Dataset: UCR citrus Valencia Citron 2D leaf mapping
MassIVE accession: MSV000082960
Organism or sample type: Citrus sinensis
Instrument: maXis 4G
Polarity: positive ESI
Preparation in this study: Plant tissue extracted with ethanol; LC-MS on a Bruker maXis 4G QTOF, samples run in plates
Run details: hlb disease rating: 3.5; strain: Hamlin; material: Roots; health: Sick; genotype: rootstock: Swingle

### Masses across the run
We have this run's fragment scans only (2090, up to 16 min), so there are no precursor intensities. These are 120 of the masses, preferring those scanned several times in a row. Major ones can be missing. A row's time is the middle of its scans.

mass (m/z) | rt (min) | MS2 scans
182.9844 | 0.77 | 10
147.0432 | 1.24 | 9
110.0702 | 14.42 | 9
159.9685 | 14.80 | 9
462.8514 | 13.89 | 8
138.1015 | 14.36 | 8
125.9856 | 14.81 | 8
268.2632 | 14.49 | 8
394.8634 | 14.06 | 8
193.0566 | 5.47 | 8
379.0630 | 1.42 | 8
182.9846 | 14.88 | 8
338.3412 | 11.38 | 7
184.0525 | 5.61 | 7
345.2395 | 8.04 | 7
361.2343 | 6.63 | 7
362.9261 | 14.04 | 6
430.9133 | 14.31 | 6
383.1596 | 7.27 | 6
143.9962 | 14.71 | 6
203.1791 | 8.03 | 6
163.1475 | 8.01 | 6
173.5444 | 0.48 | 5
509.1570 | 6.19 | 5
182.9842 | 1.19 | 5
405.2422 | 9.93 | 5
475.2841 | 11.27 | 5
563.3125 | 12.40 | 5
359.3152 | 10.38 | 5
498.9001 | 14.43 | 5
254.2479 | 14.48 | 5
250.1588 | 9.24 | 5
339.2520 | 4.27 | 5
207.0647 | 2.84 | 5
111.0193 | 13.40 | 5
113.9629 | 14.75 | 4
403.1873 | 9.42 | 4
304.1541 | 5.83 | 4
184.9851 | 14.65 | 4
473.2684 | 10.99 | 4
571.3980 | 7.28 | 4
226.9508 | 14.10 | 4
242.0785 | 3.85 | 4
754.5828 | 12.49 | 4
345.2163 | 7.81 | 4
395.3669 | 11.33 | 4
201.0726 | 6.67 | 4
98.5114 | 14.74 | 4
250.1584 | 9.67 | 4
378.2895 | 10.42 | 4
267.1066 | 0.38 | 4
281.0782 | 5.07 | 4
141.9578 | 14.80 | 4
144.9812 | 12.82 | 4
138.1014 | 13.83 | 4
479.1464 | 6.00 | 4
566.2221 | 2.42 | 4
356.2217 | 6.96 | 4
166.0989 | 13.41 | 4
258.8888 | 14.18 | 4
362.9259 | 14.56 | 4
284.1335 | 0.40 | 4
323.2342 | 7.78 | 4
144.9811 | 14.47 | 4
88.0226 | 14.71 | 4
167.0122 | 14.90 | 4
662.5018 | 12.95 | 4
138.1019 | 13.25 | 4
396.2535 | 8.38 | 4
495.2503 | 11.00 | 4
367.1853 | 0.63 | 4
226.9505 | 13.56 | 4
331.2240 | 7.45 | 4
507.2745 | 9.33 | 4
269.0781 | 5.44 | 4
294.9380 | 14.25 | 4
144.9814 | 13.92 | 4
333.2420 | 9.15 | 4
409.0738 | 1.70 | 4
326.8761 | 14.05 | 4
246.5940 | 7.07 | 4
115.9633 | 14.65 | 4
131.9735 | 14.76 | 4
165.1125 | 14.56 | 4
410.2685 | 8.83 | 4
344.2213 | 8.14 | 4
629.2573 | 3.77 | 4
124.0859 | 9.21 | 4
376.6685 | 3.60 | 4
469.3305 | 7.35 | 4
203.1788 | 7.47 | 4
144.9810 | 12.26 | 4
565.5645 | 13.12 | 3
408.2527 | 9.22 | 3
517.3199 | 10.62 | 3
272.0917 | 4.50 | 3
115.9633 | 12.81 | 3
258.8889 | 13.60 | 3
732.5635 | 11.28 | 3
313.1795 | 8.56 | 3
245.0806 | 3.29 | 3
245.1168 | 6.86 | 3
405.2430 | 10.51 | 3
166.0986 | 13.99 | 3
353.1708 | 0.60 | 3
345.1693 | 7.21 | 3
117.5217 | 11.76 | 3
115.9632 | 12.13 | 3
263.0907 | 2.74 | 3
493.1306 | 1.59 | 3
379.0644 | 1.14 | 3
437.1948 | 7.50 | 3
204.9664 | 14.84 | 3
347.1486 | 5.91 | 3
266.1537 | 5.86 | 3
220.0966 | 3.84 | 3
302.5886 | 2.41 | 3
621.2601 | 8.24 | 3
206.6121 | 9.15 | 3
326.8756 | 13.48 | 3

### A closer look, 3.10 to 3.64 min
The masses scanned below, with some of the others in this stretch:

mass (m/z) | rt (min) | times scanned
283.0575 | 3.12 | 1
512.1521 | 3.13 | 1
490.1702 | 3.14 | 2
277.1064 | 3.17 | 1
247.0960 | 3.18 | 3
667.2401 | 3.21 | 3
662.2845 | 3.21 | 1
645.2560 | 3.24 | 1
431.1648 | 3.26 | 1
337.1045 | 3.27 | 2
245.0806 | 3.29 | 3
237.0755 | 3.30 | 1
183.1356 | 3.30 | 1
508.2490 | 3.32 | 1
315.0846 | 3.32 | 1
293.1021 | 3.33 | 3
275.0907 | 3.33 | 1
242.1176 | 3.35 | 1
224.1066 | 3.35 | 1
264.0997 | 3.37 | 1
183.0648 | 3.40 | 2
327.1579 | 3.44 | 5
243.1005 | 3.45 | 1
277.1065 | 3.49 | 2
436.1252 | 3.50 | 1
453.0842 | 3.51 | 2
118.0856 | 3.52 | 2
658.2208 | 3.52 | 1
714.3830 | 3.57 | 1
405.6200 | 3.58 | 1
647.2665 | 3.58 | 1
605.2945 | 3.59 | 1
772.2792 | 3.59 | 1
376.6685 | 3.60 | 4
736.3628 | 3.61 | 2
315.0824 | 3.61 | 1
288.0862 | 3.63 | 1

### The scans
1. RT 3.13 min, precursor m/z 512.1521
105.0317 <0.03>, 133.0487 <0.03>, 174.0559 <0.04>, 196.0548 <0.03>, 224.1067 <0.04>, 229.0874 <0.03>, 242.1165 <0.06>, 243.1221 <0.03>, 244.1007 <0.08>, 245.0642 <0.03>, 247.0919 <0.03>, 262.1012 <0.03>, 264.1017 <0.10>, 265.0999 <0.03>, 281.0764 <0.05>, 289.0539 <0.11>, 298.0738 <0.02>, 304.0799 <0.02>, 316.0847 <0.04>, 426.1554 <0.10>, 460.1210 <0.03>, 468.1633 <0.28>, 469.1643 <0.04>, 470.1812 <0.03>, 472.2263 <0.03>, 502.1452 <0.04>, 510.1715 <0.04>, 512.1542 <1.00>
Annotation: Ion C24H27NNaO10+, likely [M+Na]+ of C24H27NO10; structure open. This scan alone may not settle the call.
Peak formulas, by exact mass: 133.0487 = C5H9O4+; 224.1067 = C15H14NO+; 242.1165 = C15H16NO2+; 244.1007 = C7H18NO8+; 247.0919 = C12H16NaO4+; 264.1017 = C17H14NO2+; 281.0764 = C15H14NaO4+; 426.1554 = C23H24NO7+ loss of CH3NaO3; 468.1633 = C23H27NNaO8+ loss of CO2; 512.1542 = precursor

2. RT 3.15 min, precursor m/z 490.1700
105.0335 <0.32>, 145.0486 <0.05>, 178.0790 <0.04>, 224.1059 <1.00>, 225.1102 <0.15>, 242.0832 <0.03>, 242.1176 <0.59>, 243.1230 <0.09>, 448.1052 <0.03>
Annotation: Appears at about the same time as scan 1, and together they fit one molecule, C24H27NO10, as [M+Na]+ there and [M+H]+ here. The ion is then C24H28NO10+.
Peak formulas, by exact mass: 105.0335 = C7H5O+; 145.0486 = C6H9O4+; 224.1059 = C15H14NO+; 242.1176 = C15H16NO2+
Possible structures for C24H27NO10 [M+H]+ (probability): O=C(O)CC(=O)OCC1OC(OC(CNC(=O)c2ccccc2)c2ccccc2)C(O)C(O)C1O (in silico) (0.19); none of these (0.81)

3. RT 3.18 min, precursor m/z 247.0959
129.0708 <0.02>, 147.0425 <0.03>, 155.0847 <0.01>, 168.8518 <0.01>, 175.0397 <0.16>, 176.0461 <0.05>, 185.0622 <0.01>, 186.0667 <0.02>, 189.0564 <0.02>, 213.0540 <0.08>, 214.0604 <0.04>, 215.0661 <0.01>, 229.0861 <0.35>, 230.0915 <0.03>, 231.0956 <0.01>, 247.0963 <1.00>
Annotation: C14H14O4, [M+H]+: Marmesin or an isomer (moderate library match). CC(C)(O)C1Cc2cc3ccc(=O)oc3cc2O1 Ambiguous: Aegelinol (CC1(C)Oc2cc3oc(=O)ccc3cc2CC1O) fits too. Belongs to Coumarins and derivatives.
Peak formulas, by exact mass: 147.0425 = C9H7O2+ loss of C5H8O2; 175.0397 = C10H7O3+ loss of C4H8O; 213.0540 = C13H9O3+; 229.0861 = C14H13O3+ loss of H2O; 247.0963 = precursor

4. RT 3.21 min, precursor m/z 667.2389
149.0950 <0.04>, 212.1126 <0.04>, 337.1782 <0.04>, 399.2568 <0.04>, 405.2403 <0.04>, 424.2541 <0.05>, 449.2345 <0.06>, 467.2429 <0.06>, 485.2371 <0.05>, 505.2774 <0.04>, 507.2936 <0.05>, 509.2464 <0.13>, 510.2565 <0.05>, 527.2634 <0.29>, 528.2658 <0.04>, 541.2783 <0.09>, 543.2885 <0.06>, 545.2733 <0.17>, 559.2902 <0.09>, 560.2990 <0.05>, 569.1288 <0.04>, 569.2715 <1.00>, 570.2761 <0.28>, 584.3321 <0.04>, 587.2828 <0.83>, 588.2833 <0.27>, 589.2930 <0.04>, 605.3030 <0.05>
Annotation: Best ion formula, uncertain: C30H44NaO13S+. This ion alone may not settle the call.
Peak formulas, by exact mass: 149.0950 = C10H13O+; 509.2464 = C28H38NaO7+ loss of C2H6O6S; 541.2783 = C29H42NaO8+ loss of CH2O5S; 543.2885 = C29H44NaO8+ loss of CO5S; 545.2733 = C28H42NaO9+ loss of C2H2O4S; 559.2902 = C29H44NaO9+ loss of CO4S; 569.1288 = C23H30NaO13S+ loss of C7H14; 569.2715 = C30H42NaO9+ loss of H2O4S; 587.2828 = C30H44NaO10+ loss of SO3

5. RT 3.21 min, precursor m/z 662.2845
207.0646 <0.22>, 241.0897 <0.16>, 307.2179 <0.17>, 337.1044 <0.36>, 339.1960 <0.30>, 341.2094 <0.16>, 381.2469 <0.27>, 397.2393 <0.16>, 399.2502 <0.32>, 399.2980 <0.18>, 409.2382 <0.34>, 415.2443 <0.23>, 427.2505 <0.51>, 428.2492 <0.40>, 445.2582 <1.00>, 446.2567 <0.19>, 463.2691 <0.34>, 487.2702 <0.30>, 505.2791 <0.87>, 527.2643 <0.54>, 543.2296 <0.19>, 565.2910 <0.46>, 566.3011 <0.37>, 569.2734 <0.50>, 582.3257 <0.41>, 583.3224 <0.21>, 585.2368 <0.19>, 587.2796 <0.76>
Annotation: Best ion formula, uncertain: C30H48NO13S+. This scan alone may not settle the call.
Peak formulas, by exact mass: 207.0646 = C11H11O4+; 341.2094 = C22H29O3+; 399.2502 = C25H35O4+; 428.2492 = C18H38NO10+; 569.2734 = C29H45O9S+ loss of CH3NO4; 582.3257 = C30H48NO10+ loss of SO3; 585.2368 = C28H41O11S+ loss of C2H7NO2

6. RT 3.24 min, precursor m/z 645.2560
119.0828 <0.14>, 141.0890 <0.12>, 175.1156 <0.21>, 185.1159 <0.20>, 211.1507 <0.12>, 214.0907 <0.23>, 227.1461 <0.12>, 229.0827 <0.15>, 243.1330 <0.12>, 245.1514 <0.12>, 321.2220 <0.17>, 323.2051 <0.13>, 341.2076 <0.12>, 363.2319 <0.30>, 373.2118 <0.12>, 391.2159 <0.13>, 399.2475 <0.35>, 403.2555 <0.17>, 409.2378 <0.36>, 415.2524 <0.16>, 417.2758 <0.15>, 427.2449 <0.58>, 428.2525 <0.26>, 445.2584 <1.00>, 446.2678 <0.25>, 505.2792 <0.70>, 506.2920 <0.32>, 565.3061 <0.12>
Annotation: Ion C30H45O13S+, likely [M+H]+ of C30H44O13S; structure open. This scan alone may not settle the call.
Peak formulas, by exact mass: 141.0890 = C8H13O2+; 175.1156 = C9H19OS+; 185.1159 = C10H17O3+; 211.1507 = C13H23S+; 227.1461 = C13H23OS+; 245.1514 = C16H21O2+; 341.2076 = C22H29O3+; 391.2159 = C19H35O6S+; 399.2475 = C25H35O4+; 417.2758 = C29H37O2+; 427.2449 = C26H35O5+

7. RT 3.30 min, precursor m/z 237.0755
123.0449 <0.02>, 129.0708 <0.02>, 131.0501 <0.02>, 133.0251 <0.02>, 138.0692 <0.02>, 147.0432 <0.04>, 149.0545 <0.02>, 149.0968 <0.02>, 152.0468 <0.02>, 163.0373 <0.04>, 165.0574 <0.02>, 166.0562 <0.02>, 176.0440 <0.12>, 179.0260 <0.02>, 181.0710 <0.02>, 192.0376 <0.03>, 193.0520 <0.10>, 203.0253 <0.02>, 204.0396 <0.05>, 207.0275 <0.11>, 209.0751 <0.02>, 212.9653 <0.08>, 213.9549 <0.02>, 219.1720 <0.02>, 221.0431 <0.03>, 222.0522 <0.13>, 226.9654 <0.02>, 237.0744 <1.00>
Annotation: The ion is C12H13O5+.

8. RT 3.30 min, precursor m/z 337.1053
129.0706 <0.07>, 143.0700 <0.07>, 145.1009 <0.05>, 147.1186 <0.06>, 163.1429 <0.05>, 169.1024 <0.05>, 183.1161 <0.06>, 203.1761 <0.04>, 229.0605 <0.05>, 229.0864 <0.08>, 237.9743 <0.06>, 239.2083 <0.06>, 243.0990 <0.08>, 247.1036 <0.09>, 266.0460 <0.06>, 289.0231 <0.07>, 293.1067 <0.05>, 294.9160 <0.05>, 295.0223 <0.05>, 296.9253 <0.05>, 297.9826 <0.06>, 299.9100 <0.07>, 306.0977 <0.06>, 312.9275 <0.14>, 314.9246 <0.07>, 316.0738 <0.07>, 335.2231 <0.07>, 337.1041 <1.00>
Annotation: Best ion formula, uncertain: C20H17O5+. This scan alone may not settle the call.

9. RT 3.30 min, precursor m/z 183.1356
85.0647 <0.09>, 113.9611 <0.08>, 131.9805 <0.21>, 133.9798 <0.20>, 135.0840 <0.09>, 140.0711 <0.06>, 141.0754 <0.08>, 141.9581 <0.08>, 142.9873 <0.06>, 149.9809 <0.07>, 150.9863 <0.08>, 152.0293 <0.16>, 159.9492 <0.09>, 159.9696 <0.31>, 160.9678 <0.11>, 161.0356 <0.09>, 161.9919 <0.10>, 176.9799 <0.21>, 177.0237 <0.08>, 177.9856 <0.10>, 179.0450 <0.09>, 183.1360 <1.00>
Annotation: Unknown.

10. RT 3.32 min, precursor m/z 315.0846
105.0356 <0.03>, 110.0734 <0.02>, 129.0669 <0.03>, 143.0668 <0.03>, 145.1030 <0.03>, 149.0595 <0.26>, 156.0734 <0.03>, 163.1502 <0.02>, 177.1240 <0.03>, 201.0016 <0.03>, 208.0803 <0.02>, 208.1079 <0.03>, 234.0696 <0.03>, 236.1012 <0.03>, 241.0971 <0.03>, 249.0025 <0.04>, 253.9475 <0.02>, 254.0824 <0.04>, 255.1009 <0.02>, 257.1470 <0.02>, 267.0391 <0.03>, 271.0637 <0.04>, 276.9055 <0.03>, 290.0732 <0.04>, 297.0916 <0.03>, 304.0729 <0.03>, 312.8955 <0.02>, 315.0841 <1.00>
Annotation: Best ion formula, uncertain: C15H16NaO6+. This scan alone may not settle the call.

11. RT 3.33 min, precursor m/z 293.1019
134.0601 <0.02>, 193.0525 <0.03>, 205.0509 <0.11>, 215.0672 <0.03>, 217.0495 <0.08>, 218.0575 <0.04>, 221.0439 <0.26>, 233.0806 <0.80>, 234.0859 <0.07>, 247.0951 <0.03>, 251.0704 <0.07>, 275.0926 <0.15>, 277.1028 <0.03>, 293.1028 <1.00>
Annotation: Ion C15H17O6+, likely [M+H]+ of C15H16O6; structure open. Class: Coumarins and derivatives.
Peak formulas, by exact mass: 217.0495 = C12H9O4+ loss of C3H8O2; 221.0439 = C11H9O5+ loss of C4H8O; 233.0806 = C13H13O4+ loss of C2H4O2; 275.0926 = C15H15O5+ loss of H2O; 293.1028 = precursor
Possible structures for C15H16O6 [M+H]+ (probability): Grandmarin, COc1cc2c(c3oc(=O)ccc13)C(O)C(O)C(C)(C)O2 (0.32); none of these (0.68)

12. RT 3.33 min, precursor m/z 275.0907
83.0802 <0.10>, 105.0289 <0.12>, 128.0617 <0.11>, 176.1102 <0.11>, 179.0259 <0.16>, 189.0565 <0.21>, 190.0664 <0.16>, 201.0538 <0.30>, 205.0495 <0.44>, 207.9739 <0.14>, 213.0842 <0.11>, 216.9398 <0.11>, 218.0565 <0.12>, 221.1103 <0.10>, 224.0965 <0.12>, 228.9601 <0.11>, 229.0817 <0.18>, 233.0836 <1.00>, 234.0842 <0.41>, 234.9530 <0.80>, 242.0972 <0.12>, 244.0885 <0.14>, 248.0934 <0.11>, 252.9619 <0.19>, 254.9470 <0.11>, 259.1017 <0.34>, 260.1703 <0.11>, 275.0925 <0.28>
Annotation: Comes out with scan 11, and the two masses fit one molecule, C15H16O6, as [M+H]+ there and [M+H-H2O]+ here. That would make the ion C15H15O5+.

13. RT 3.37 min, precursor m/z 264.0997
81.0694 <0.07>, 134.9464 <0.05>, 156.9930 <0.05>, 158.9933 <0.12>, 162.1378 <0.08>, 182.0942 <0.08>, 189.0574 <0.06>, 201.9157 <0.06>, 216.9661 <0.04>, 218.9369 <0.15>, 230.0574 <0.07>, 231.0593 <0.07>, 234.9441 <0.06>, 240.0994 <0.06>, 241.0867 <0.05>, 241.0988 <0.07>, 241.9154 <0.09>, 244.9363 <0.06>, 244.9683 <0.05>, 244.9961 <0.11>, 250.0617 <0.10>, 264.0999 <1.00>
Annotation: The ion is C15H15NNaO2+. This ion alone may not settle the call.

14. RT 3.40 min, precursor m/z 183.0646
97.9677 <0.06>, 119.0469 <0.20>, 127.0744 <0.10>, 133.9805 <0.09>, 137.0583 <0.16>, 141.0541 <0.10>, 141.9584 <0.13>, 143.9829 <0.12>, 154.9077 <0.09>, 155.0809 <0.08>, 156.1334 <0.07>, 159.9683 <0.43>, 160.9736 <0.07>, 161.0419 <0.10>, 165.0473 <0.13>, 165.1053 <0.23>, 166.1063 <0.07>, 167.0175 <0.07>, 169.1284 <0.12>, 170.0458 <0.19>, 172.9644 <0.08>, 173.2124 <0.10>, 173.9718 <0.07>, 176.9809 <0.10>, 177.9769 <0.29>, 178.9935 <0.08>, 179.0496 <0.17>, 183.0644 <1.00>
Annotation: Best ion formula, uncertain: C9H11O4+. Some main peaks are unassigned, so the spectrum may be mixed.

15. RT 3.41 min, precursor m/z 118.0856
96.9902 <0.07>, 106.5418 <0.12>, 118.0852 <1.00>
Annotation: Best ion formula, uncertain: C5H12NO2+. This scan alone may not settle the call.

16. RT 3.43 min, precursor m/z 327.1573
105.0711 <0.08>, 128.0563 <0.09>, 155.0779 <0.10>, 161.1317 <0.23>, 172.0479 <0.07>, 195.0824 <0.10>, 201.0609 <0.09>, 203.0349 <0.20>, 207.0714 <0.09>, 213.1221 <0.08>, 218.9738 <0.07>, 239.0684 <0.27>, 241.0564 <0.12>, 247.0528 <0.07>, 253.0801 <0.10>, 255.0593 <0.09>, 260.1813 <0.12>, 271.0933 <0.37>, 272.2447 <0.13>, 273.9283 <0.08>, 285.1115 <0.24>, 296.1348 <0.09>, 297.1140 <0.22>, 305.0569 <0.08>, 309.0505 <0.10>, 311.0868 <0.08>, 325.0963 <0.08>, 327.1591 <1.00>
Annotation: Best ion formula, uncertain: C20H23O4+. This scan alone may not settle the call.

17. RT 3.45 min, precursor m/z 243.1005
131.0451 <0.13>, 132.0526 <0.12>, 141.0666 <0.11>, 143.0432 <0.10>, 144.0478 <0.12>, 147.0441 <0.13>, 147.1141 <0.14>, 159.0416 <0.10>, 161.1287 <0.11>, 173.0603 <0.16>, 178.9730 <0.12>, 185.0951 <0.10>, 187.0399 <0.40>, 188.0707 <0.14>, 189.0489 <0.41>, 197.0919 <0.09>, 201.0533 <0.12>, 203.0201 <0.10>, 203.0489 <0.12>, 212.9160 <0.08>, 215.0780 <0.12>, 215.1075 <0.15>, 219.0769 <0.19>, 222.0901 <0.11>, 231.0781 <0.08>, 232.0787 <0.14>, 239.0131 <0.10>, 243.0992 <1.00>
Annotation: Best ion formula, uncertain: C15H15O3+. Some main peaks are unassigned, so the spectrum may be mixed.

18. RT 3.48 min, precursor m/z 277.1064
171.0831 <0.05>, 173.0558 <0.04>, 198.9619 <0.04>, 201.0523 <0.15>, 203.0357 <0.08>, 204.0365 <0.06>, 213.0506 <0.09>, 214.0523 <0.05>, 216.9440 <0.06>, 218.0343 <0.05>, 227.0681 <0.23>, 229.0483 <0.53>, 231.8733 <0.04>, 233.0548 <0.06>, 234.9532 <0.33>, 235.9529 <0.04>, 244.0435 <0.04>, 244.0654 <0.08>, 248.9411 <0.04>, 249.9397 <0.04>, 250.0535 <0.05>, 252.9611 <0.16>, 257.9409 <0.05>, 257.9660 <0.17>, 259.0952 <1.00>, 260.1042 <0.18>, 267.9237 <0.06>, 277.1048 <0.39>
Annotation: Ion C15H17O5+, likely [M+H]+ of C15H16O5; structure open. This scan alone may not settle the call.
Peak formulas, by exact mass: 201.0523 = C12H9O3+ loss of C3H8O2; 227.0681 = C14H11O3+; 229.0483 = C13H9O4+; 259.0952 = C15H15O4+ loss of H2O; 277.1048 = precursor
Possible structures for C15H16O5 [M+H]+ (probability): Ascochitine, CCC(C)c1occ2c(O)c(C(=O)O)c(=O)cc-2c1C (0.08); COc1c2c(cc3ccc(=O)oc13)CC(O)C(C)(C)O2 (0.08); none of these (0.84)

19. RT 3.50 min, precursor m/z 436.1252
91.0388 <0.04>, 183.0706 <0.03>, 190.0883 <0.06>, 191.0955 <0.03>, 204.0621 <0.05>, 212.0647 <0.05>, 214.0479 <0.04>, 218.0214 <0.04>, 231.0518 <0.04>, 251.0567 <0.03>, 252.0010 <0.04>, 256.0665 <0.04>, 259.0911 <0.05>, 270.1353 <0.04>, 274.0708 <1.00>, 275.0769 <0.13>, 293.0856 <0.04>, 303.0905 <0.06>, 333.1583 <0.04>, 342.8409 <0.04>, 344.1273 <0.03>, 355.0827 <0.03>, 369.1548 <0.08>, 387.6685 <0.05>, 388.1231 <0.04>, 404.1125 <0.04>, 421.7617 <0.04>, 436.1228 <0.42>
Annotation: Ion C20H22NO10+, likely [M+H]+ of C20H21NO10; structure open. This scan alone may not settle the call.
Peak formulas, by exact mass: 91.0388 = C3H7O3+; 256.0665 = C7H14NO9+ loss of C13H8O; 274.0708 = C14H12NO5+ loss of C6H10O5; 436.1228 = precursor

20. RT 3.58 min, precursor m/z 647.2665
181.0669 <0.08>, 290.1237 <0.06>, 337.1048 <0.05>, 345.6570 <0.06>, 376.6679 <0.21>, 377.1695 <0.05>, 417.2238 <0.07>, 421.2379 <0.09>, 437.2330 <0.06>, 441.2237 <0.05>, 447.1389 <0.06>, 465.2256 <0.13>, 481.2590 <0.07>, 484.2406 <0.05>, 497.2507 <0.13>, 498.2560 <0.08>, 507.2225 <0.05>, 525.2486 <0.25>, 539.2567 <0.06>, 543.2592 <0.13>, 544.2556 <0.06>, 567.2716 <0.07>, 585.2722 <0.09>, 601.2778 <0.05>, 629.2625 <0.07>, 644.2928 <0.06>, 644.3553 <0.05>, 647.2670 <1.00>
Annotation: Best ion formula, uncertain: C31H44NaO13+. This scan alone may not settle the call.

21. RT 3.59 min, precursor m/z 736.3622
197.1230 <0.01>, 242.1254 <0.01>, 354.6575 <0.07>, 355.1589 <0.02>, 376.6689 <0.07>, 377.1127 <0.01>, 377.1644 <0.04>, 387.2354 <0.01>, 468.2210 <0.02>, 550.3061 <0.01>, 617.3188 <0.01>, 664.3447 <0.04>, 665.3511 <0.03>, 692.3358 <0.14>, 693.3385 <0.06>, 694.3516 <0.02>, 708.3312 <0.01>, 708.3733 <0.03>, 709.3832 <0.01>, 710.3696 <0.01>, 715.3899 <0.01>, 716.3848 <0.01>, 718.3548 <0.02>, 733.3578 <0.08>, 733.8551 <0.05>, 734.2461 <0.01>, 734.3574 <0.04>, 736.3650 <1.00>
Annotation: The ion is C35H51N7NaO9+. This scan alone may not settle the call.

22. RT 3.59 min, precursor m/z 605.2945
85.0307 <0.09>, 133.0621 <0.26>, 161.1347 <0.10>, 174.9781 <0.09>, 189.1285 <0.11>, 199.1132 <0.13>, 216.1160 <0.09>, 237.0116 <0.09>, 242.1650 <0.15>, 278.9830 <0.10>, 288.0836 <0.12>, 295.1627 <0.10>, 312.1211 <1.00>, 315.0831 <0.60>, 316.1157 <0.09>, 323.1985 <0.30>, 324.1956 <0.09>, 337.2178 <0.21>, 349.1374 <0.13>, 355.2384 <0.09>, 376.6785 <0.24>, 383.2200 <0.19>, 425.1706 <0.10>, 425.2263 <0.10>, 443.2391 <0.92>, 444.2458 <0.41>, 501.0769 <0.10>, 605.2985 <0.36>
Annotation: Best ion formula, uncertain: C30H46NaO11+. This scan alone may not settle the call.
Peak formulas, by exact mass: 133.0621 = C7H10NaO+; 355.2384 = C27H31+; 425.2263 = C24H34NaO5+ loss of C6H12O6; 443.2391 = C24H36NaO6+ loss of C6H10O5

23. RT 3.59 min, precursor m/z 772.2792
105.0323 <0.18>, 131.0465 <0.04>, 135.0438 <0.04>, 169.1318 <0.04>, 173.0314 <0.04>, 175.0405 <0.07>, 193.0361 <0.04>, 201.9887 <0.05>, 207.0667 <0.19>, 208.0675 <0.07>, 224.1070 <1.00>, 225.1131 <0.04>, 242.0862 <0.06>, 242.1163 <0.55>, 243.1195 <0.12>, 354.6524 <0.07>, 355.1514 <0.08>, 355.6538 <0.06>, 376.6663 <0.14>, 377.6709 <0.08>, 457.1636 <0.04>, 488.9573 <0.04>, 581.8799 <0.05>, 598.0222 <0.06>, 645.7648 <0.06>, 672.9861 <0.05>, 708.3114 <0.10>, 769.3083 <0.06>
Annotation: Best ion formula, uncertain: C38H46NO16+.
Peak formulas, by exact mass: 105.0323 = C7H5O+; 135.0438 = C8H7O2+; 224.1070 = C15H14NO+; 242.0862 = C7H16NO8+; 242.1163 = C15H16NO2+; 355.1514 = C21H23O5+; 457.1636 = C28H25O6+

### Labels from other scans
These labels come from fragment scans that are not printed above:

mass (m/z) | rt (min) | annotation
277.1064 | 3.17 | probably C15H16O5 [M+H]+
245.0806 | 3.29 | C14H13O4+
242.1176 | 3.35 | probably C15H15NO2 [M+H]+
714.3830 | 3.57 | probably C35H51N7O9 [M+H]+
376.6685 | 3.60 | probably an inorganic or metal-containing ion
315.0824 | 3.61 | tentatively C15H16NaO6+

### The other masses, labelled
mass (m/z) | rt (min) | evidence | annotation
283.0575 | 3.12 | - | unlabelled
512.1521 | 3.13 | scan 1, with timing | probably [M+Na]+ of the molecule that gives 490.1702 (C24H27NO10)
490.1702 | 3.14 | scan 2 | probably C24H27NO10 [M+H]+
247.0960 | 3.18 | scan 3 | tentatively Marmesin or an isomer, C14H14O4 [M+H]+
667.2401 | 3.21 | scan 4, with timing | probably [M+Na]+ of the molecule that gives 645.2560 (C30H44O13S)
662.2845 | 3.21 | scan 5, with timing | probably [M+NH4]+ of the molecule that gives 645.2560 (C30H44O13S)
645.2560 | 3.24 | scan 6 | probably C30H44O13S [M+H]+
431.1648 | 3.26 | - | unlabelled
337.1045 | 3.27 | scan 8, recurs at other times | tentatively C20H17O5+ (perhaps background, or a peak's tail)
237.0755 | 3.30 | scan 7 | probably C12H13O5+
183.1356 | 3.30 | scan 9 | unlabelled
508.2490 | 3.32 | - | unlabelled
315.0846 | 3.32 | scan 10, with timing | probably [M+Na]+ of the molecule that gives 293.1021 (C15H16O6)
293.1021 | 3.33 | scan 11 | probably C15H16O6 [M+H]+
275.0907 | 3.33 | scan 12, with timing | probably [M+H-H2O]+ of the molecule that gives 293.1021 (C15H16O6)
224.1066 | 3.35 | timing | probably [M+H-H2O]+ of the molecule that gives 242.1176 (C15H15NO2)
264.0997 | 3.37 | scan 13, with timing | probably [M+Na]+ of the molecule that gives 242.1176 (C15H15NO2)
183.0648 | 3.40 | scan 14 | tentatively C9H11O4+ (the spectrum may be mixed)
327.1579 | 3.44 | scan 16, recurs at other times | tentatively C20H23O4+ (perhaps background, or a peak's tail)
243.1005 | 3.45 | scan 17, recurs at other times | tentatively C15H15O3+ (the spectrum may be mixed) (perhaps background, or a peak's tail)
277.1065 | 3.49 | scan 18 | probably C15H16O5 [M+H]+
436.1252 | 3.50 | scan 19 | probably C20H21NO10 [M+H]+
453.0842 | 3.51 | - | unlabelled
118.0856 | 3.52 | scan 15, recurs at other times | tentatively C5H12NO2+ (perhaps background, or a peak's tail)
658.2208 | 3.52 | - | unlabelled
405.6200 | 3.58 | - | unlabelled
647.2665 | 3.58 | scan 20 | tentatively C31H44NaO13+
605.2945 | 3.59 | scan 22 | tentatively C30H46NaO11+
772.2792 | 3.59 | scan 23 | tentatively C38H46NO16+
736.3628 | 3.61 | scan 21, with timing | probably [M+Na]+ of the molecule that gives 714.3830 (C35H51N7O9)
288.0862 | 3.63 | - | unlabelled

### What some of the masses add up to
- At 3.14 min, 2 masses probably come from one molecule, C24H27NO10: 490.1702 [M+H]+ and 512.1521 [M+Na]+.
- At 3.24 min, 3 masses probably come from one molecule, C30H44O13S: 645.2560 [M+H]+, 667.2401 [M+Na]+ and 662.2845 [M+NH4]+.
- At 3.33 min, 3 masses probably come from one molecule, C15H16O6: 293.1021 [M+H]+, 315.0846 [M+Na]+ and 275.0907 [M+H-H2O]+.
- At 3.35 min, 3 masses probably come from one molecule, C15H15NO2: 242.1176 [M+H]+, 264.0997 [M+Na]+ and 224.1066 [M+H-H2O]+.
- At 3.57 min, 2 masses probably come from one molecule, C35H51N7O9: 714.3830 [M+H]+ and 736.3628 [M+Na]+.